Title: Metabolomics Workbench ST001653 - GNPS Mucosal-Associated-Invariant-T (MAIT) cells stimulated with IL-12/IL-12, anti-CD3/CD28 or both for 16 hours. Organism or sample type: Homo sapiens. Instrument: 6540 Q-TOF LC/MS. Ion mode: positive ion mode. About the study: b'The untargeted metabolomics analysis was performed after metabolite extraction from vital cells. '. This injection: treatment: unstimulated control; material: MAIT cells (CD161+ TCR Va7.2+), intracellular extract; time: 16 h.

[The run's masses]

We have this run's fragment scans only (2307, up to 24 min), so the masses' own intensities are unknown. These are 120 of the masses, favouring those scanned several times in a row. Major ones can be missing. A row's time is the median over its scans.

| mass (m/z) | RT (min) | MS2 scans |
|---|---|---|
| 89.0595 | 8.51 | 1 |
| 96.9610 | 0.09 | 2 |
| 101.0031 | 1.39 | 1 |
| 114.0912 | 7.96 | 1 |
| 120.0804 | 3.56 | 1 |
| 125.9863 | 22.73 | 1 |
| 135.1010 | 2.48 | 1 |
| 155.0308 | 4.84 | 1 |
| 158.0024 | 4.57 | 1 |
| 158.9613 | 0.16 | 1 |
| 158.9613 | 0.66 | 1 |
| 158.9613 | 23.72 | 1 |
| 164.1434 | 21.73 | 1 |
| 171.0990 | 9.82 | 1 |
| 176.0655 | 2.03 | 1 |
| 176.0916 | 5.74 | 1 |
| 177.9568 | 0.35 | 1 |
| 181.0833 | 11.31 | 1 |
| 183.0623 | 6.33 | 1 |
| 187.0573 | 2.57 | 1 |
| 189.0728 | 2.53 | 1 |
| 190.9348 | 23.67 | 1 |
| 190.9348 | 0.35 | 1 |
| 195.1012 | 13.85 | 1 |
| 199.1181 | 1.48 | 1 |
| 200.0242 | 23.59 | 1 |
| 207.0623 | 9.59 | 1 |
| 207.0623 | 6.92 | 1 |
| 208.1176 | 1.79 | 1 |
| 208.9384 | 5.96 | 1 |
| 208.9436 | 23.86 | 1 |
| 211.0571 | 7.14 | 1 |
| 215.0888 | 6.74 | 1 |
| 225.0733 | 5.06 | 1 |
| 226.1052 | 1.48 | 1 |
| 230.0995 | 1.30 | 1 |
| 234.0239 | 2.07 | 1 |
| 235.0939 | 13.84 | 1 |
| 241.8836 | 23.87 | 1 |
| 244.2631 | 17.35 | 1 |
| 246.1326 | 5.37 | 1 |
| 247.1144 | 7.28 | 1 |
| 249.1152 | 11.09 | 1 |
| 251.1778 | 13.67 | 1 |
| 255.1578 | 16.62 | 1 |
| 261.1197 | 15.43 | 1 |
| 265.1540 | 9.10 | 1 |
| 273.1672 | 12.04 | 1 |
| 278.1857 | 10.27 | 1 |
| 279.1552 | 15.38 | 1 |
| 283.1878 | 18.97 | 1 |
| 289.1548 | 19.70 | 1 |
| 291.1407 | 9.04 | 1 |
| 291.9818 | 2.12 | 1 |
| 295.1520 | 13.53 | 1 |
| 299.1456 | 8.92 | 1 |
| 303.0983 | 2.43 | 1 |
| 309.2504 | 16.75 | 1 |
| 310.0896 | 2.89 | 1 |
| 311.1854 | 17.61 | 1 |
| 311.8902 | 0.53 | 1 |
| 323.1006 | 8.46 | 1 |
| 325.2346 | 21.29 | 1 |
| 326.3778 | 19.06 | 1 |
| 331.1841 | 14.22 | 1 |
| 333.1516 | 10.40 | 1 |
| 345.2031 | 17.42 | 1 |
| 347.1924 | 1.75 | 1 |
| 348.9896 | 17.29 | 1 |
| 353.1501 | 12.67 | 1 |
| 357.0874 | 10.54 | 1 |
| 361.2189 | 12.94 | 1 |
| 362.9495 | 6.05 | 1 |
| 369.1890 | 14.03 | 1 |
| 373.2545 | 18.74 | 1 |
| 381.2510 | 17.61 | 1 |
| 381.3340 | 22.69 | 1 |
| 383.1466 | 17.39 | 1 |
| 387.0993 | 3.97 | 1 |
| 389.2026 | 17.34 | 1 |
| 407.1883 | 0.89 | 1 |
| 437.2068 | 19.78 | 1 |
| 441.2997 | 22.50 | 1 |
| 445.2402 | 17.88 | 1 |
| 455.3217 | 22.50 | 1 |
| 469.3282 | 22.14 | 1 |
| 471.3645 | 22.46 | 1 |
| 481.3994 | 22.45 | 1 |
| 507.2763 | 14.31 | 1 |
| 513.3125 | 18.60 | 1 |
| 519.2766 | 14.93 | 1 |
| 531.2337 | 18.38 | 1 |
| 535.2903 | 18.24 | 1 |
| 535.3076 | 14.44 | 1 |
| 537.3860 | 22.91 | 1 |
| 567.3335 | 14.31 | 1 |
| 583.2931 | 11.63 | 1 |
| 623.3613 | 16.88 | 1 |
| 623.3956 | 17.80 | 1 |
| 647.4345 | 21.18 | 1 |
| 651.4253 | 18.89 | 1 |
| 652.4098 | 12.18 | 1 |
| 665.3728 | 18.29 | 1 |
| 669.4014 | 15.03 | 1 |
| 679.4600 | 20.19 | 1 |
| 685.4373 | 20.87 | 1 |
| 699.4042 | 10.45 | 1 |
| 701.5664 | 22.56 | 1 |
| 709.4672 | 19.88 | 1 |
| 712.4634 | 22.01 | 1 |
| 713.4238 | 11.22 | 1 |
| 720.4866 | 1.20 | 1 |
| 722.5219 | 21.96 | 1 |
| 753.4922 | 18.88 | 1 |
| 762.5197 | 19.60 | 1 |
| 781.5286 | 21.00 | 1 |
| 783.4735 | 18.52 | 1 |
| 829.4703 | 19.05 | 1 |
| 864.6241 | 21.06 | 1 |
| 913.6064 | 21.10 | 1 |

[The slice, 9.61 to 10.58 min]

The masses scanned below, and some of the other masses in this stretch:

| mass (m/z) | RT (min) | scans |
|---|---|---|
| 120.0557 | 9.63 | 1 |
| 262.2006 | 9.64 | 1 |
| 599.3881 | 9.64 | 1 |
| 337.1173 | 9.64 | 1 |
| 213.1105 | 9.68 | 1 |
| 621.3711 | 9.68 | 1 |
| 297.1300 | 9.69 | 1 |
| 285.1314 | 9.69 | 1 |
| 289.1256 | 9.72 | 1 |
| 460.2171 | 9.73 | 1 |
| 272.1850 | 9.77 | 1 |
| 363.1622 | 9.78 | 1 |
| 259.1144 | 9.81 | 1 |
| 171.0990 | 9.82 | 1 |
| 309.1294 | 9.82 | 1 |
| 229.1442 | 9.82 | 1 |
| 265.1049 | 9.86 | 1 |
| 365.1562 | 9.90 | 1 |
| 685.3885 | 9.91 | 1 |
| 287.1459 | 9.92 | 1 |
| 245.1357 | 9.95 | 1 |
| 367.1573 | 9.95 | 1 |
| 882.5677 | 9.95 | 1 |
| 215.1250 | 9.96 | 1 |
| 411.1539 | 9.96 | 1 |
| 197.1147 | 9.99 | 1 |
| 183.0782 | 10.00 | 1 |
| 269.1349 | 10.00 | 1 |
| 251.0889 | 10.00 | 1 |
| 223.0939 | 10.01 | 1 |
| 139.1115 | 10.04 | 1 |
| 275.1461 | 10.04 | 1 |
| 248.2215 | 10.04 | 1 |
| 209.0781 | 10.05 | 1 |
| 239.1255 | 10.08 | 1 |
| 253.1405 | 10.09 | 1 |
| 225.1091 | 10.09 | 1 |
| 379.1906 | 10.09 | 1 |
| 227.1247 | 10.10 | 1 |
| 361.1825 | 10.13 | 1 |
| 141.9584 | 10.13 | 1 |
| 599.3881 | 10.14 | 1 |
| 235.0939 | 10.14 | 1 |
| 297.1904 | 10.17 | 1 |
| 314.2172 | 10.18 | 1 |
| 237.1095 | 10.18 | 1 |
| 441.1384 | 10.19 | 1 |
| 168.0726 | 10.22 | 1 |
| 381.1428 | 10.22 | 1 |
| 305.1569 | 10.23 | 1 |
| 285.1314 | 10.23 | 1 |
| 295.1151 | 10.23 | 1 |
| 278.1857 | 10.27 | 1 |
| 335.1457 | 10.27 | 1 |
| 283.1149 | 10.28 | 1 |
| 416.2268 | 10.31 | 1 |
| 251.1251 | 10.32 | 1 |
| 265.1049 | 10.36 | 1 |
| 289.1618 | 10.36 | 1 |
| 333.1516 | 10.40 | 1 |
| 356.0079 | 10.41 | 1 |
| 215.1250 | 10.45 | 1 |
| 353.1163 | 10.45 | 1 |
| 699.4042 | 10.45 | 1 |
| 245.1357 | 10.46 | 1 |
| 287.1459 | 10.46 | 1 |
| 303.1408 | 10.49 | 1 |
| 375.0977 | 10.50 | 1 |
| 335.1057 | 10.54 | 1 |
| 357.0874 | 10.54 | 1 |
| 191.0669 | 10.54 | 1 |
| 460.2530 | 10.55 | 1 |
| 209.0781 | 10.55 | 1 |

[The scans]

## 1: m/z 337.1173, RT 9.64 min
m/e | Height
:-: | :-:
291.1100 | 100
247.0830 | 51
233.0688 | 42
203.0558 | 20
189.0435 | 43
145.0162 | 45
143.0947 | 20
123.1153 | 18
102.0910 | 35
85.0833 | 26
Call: Formula candidates: C11H21N4O6S+ 0.11.

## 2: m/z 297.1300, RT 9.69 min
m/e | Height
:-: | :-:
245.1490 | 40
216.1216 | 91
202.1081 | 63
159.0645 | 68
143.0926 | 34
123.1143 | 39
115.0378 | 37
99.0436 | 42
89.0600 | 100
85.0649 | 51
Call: By mass alone: 115.0378 C5H7O3+, 89.0600 C4H9O2+, 85.0649 C5H9O+. Possible markers: 89.0600 (polyethylene glycol unit).

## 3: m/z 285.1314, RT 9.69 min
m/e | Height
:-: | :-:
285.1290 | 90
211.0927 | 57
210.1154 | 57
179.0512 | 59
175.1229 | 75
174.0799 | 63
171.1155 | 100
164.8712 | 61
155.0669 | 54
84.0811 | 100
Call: By mass alone: 84.0811 C5H10N+. Possible markers: 84.0811 (lysine or pipecolate immonium).

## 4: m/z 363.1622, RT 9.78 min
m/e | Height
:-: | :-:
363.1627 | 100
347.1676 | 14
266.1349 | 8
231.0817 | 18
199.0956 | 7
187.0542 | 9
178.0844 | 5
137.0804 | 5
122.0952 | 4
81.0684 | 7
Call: Unknown.

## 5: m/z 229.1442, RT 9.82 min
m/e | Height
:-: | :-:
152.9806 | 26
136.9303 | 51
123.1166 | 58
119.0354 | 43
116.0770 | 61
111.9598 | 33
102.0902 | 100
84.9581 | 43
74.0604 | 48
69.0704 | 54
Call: By mass alone: 123.1166 C9H15+, 69.0704 C5H9+.

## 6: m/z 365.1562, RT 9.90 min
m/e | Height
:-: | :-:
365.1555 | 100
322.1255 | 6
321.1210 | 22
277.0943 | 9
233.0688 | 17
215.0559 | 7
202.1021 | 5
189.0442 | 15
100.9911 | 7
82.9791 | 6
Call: No annotation.

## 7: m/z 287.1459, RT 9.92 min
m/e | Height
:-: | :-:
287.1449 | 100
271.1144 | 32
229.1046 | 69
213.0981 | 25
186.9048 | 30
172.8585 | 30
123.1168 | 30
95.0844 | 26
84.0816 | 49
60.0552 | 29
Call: By mass alone: 123.1168 C9H15+, 95.0844 C7H11+.

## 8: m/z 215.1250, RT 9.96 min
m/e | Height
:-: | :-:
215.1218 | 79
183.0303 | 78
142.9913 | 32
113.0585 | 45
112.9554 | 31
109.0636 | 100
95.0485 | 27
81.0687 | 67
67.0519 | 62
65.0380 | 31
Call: Unassigned.

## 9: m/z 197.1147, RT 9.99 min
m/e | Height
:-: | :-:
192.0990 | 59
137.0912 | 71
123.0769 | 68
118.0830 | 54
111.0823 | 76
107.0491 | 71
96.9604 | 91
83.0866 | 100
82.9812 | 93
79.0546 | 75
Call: No confident match or formula.

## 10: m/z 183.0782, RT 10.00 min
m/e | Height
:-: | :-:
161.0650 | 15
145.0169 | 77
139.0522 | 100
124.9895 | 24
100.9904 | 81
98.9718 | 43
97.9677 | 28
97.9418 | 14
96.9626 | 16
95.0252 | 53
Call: Tentative composition C6H16O4P+. Much of the strong signal is not assigned to this ion.

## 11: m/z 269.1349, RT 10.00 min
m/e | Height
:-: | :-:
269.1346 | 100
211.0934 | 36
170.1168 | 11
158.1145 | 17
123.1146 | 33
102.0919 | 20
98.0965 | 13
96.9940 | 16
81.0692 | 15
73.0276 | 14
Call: By mass alone: 102.0919 C5H12NO+, 81.0692 C6H9+, 73.0276 C3H5O2+.

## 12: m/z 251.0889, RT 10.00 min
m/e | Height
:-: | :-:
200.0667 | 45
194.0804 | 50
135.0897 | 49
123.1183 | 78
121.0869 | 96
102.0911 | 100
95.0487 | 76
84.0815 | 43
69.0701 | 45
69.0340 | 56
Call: By mass alone: 69.0701 C5H9+, 69.0340 C4H5O+.

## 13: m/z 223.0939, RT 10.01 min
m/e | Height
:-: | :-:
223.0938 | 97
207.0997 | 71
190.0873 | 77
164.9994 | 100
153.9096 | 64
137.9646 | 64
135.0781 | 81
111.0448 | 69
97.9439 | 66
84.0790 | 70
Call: No annotation.

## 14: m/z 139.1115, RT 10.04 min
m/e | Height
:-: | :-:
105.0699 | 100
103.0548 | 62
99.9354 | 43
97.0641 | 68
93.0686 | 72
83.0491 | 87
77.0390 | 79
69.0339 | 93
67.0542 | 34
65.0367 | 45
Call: Ion formula C9H15O+; adduct and structure open.
Peak formulas, by exact mass: 67.0542 = C5H7+ loss of C4H8O | 69.0339 = C4H5O+ loss of C5H10 | 77.0390 = C6H5+ | 83.0491 = C5H7O+ loss of C4H8 | 97.0641 = C6H9O+ loss of C3H6 | 105.0699 = C8H9+
Chance of each structure for C9H14O [M+H]+: Isophorone, CC1=CC(=O)CC(C)(C)C1 34% | CC(C)C1C=CC(=O)CC1 15% | 3,5-dimethylcyclohept-2-en-1-one, CC1=CC(=O)CCC(C)C1 4% | not listed 47%

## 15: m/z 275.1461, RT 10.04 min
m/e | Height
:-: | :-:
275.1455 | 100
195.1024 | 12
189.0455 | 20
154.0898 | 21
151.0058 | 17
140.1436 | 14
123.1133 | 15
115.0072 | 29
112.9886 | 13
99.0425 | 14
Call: By mass alone: 140.1436 C9H18N+.

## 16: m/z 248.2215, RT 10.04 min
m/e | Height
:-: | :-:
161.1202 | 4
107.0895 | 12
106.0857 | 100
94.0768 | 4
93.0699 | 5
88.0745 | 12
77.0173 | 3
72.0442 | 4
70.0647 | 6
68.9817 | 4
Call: Ion C13H30NO3+, likely [M+H]+ of C13H29NO3; structure open. A better scan would help confirm this.
Peak formulas, by exact mass: 70.0647 = C4H8N+ | 72.0442 = C3H6NO+ | 93.0699 = C7H9+ | 106.0857 = C4H12NO2+ loss of C9H18O

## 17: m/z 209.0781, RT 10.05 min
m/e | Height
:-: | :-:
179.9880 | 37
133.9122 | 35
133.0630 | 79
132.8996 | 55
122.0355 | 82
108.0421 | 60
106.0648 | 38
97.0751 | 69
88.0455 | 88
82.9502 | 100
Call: By mass alone: 106.0648 C7H8N+, 97.0751 C5H9N2+.

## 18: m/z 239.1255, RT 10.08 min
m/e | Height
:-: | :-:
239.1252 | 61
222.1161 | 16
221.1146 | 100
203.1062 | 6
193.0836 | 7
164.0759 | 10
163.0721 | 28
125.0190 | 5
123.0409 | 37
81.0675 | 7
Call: Tentative composition C11H20NaO4+.
Peak formulas, by exact mass: 123.0409 = C5H8NaO2+ loss of C6H12O2 | 163.0721 = C8H12NaO2+ loss of C3H8O2 | 193.0836 = C9H14NaO3+ loss of C2H6O | 221.1146 = C11H18NaO3+ loss of H2O | 239.1252 = C11H20NaO4+ (precursor)

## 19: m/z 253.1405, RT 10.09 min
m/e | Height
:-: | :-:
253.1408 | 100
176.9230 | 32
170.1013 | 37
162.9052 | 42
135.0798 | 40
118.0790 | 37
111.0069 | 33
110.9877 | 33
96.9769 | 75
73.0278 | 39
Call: By mass alone: 73.0278 C3H5O2+.

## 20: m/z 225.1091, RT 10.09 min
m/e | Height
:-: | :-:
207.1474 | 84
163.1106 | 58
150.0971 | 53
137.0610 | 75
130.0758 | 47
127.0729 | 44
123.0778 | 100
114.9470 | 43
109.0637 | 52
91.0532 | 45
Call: No confident match or formula.

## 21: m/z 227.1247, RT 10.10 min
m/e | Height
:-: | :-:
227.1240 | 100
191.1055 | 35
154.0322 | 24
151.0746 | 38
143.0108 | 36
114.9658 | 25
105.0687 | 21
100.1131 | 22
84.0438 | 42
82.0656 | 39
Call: Unassigned.

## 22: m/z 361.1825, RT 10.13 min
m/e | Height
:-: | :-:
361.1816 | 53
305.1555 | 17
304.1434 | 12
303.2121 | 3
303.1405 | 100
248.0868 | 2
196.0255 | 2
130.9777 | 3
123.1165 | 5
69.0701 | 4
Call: Tentative composition C15H30NaO8+.
Peak formulas, by exact mass: 69.0701 = C5H9+ | 123.1165 = C9H15+ | 303.1405 = C12H24NaO7+ loss of C3H6O | 305.1555 = C12H26NaO7+ loss of C3H4O | 361.1816 = C15H30NaO8+ (precursor)

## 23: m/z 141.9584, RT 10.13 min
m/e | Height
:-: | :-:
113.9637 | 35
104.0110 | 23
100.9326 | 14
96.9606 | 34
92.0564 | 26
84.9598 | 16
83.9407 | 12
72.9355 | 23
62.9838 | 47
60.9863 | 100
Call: Reads as inorganic or metal-containing ion.

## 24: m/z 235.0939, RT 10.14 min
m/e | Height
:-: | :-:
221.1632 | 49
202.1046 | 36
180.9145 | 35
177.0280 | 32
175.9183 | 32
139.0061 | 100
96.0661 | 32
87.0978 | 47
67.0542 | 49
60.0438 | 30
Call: Tentative composition C11H16NaO4+. Much of the strong signal is not assigned to this ion.

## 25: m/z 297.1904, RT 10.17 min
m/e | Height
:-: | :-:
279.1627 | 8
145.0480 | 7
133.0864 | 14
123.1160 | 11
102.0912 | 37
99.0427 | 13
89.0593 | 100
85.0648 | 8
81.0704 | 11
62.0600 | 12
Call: By mass alone: 133.0864 C6H13O3+, 89.0593 C4H9O2+, 85.0648 C5H9O+, 81.0704 C6H9+, 62.0600 C2H8NO+. Possible markers: 89.0593 (polyethylene glycol unit).

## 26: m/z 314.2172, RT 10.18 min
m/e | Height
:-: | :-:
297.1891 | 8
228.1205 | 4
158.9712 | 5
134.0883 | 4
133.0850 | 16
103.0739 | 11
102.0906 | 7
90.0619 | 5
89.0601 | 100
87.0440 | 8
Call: By mass alone: 89.0601 C4H9O2+, 87.0440 C4H7O2+. Possible markers: 89.0601 (polyethylene glycol unit).

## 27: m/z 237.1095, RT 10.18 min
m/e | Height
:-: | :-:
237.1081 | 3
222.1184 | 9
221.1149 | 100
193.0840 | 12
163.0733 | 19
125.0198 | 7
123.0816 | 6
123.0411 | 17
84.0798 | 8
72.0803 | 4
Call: Tentative composition C11H18NaO4+.

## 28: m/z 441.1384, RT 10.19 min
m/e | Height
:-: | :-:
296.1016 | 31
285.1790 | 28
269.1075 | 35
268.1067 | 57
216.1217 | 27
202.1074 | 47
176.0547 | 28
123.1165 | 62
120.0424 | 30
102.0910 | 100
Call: By mass alone: 123.1165 C9H15+. Formula candidates: C17H27N2NaO8P+ 0.10.

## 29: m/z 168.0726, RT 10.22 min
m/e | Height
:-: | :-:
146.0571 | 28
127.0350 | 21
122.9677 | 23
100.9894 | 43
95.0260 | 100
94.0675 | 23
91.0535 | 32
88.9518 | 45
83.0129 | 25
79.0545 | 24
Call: By mass alone: 91.0535 C7H7+. Possible markers: 91.0535 (benzyl or tropylium).

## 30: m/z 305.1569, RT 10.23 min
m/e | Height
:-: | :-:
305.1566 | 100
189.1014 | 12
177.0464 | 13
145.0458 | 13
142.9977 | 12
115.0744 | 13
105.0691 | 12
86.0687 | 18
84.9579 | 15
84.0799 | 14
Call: By mass alone: 105.0691 C8H9+, 84.0799 C5H10N+. Possible markers: 84.0799 (lysine or pipecolate immonium).

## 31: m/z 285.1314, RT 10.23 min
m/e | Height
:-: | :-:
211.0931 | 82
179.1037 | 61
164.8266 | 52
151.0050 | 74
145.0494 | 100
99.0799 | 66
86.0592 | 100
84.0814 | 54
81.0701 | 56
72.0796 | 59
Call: By mass alone: 86.0592 C4H8NO+, 84.0814 C5H10N+, 81.0701 C6H9+. Possible markers: 84.0814 (lysine or pipecolate immonium).

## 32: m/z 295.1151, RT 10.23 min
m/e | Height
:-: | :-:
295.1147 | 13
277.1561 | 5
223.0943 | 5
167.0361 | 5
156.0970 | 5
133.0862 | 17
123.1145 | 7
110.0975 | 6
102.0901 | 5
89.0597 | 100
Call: Tentative composition C13H20NaO6+.
Peak formulas, by exact mass: 89.0597 = C4H9O2+ | 133.0862 = C6H13O3+ loss of C7H7NaO3 | 223.0943 = C10H16NaO4+ loss of C3H4O2 | 295.1147 = C13H20NaO6+ (precursor)

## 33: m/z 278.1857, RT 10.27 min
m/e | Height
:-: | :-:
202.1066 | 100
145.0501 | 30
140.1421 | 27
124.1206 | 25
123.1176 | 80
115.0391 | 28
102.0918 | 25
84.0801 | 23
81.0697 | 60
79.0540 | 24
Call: By mass alone: 102.0918 C5H12NO+, 84.0801 C5H10N+, 81.0697 C6H9+, 79.0540 C6H7+. Possible markers: 84.0801 (lysine or pipecolate immonium).

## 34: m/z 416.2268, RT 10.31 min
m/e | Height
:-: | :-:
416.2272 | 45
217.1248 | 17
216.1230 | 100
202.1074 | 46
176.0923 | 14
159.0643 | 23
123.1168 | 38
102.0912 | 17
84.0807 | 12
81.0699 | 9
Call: Ion C20H34NO8+, likely [M+H]+ of C20H33NO8; structure open.
Peak formulas, by exact mass: 81.0699 = C6H9+ | 84.0807 = C5H10N+ | 102.0912 = C5H12NO+ | 123.1168 = C9H15+ | 159.0643 = C7H11O4+ | 176.0923 = C7H14NO4+ | 202.1074 = C9H16NO4+ | 216.1230 = C10H18NO4+ | 416.2272 = C20H34NO8+ (precursor)
Chance of each structure for C20H33NO8 [M+H]+: COC(=O)CCC(=O)OCCN1C(C)(C)CC(OC(=O)CCC(=O)O)CC1(C)C (in silico) 17% | not listed 83%

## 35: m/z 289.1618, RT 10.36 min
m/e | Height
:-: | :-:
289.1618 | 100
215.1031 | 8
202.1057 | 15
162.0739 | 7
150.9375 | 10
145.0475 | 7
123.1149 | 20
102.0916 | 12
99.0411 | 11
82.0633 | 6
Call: By mass alone: 102.0916 C5H12NO+.

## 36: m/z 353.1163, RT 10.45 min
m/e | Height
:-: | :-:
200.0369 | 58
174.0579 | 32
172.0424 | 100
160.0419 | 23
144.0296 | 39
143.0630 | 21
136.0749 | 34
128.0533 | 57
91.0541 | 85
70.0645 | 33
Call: [M+H]+ of C16H20N2O5S; a weak lead is Benzylpenicilloic acid, CC1(C)SC(C(NC(=O)Cc2ccccc2)C(=O)O)NC1C(=O)O or something close to it. Class: Carboxylic acids and derivatives.
Peak formulas, by exact mass: 70.0645 = C4H8N+ | 91.0541 = C7H7+ | 128.0533 = C6H10NS+ | 136.0749 = C8H10NO+ | 143.0630 = C6H11N2S+ | 144.0296 = C5H6NO4+ | 160.0419 = C6H10NO2S+ loss of C10H11NO3 | 172.0424 = C7H10NO2S+ loss of C9H11NO3 | 174.0579 = C7H12NO2S+ loss of C9H9NO3 | 200.0369 = C8H10NO3S+ loss of C8H11NO2
Chance of each structure for C16H20N2O5S [M+H]+: Benzylpenicilloic acid, CC1(C)SC(C(NC(=O)Cc2ccccc2)C(=O)O)NC1C(=O)O 33% | CC1(C)C(C(=O)O)N2C(=O)C(NC(=O)Cc3ccccc3)C2[SH]1O 14% | not listed 53%

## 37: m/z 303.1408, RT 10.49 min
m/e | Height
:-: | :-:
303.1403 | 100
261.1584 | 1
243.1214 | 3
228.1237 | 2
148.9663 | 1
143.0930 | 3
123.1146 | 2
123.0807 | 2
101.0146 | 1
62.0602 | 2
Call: By mass alone: 123.0807 C8H11O+, 62.0602 C2H8NO+.

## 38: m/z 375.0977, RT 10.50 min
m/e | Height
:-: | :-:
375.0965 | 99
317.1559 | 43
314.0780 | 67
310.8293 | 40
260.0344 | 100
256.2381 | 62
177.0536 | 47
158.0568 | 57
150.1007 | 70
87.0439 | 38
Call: Appears at about the same time as scan 36, and together they fit one molecule, C16H20N2O5S, as [M+H]+ there and [M+Na]+ here. That would make the ion C16H20N2NaO5S+.
Peak formulas, by exact mass: 87.0439 = C4H7O2+ | 158.0568 = C8H9NNaO+ | 177.0536 = C10H9O3+ loss of C6H11N2NaO2S | 260.0344 = C11H11NNaO3S+ loss of C5H9NO2 | 375.0965 = C16H20N2NaO5S+ (precursor)

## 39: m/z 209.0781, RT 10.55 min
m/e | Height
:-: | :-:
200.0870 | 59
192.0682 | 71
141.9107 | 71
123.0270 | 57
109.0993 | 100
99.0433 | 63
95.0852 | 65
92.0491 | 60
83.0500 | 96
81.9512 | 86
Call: Tentative composition C9H14NaO4+. Much of the strong signal is not assigned to this ion.

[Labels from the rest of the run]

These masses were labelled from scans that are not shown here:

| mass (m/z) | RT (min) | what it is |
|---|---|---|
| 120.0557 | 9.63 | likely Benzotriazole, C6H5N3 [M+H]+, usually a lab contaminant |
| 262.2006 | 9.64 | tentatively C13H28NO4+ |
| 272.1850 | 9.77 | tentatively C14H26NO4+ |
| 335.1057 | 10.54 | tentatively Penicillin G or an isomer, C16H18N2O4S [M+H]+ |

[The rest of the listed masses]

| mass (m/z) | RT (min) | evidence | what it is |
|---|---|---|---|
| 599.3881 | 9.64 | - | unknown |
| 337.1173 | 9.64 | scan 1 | unknown |
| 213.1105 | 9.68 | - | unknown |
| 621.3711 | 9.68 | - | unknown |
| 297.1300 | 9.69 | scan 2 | unknown |
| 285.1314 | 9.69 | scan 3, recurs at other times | unknown (perhaps background, or a peak's tail) |
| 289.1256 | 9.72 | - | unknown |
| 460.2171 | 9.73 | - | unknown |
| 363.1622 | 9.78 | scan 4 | unknown |
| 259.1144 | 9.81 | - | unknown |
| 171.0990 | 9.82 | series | likely a PEG-type polymer or detergent, one of a series with steps of C2H4O |
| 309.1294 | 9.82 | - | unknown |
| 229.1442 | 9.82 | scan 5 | unknown |
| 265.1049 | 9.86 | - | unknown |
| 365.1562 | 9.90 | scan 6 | unknown |
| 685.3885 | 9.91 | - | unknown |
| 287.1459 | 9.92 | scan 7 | unknown |
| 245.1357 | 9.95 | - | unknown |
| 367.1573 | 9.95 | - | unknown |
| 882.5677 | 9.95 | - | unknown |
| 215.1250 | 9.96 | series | likely a PEG-type polymer or detergent, one of a series with steps of C2H4O |
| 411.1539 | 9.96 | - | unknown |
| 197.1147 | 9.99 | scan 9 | unknown |
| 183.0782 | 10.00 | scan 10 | tentatively C6H16O4P+ (the spectrum may be mixed) |
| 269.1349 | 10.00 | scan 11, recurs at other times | unknown (perhaps background, or a peak's tail) |
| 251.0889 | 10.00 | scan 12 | unknown |
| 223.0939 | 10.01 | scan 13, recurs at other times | unknown (perhaps background, or a peak's tail) |
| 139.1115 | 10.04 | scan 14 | C9H15O+ |
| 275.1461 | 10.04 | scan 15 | unknown |
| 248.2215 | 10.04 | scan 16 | probably C13H29NO3 [M+H]+ |
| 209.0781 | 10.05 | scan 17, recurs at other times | unknown (perhaps background, or a peak's tail) |
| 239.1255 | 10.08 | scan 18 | tentatively C11H20NaO4+ |
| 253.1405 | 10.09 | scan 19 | unknown |
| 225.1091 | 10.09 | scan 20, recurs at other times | unknown (perhaps background, or a peak's tail) |
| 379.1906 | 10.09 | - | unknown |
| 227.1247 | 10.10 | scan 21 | unknown |
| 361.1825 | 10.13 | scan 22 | tentatively C15H30NaO8+, in a PEG-type series, so probably a contaminant |
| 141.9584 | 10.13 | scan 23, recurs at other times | probably an inorganic or metal-containing ion (perhaps background, or a peak's tail) |
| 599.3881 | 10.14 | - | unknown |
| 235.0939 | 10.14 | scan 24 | tentatively C11H16NaO4+ (the spectrum may be mixed) |
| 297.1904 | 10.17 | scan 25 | unknown |
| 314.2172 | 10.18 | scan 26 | unknown |
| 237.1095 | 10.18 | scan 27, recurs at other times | tentatively C11H18NaO4+ (perhaps background, or a peak's tail) |
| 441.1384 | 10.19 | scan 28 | unknown |
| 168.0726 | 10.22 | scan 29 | unknown |
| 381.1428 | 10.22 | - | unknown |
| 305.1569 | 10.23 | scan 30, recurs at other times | unknown (perhaps background, or a peak's tail) |
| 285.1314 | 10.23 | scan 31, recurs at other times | unknown (perhaps background, or a peak's tail) |
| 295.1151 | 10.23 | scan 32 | tentatively C13H20NaO6+ |
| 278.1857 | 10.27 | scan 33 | unknown |
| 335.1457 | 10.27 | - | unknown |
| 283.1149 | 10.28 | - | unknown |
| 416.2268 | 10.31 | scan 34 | probably C20H33NO8 [M+H]+ |
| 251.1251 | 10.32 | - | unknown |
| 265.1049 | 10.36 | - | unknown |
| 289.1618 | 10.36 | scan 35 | unknown |
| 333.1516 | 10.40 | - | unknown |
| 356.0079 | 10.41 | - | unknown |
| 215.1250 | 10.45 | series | likely a PEG-type polymer or detergent, one of a series with steps of C2H4O |
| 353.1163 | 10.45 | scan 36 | tentatively Benzylpenicilloic acid or an isomer, C16H20N2O5S [M+H]+ |
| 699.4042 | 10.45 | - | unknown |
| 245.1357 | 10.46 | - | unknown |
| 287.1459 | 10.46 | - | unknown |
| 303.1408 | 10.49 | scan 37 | unknown |
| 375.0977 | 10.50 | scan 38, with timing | probably [M+Na]+ of the molecule that gives 353.1163 (tentatively Benzylpenicilloic acid or an isomer) |
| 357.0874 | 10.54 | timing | probably [M+Na]+ of the molecule that gives 335.1057 (tentatively Penicillin G or an isomer) |
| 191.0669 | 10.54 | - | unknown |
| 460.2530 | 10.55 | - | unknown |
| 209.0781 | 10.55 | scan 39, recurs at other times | tentatively C9H14NaO4+ (the spectrum may be mixed) (perhaps background, or a peak's tail) |

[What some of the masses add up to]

- At 10.45 min, 2 masses probably come from one molecule, tentatively Benzylpenicilloic acid or an isomer (C16H20N2O5S): 353.1163 [M+H]+ and 375.0977 [M+Na]+.
- At 10.54 min, 2 masses probably come from one molecule, tentatively Penicillin G or an isomer (C16H18N2O4S): 335.1057 [M+H]+ and 357.0874 [M+Na]+.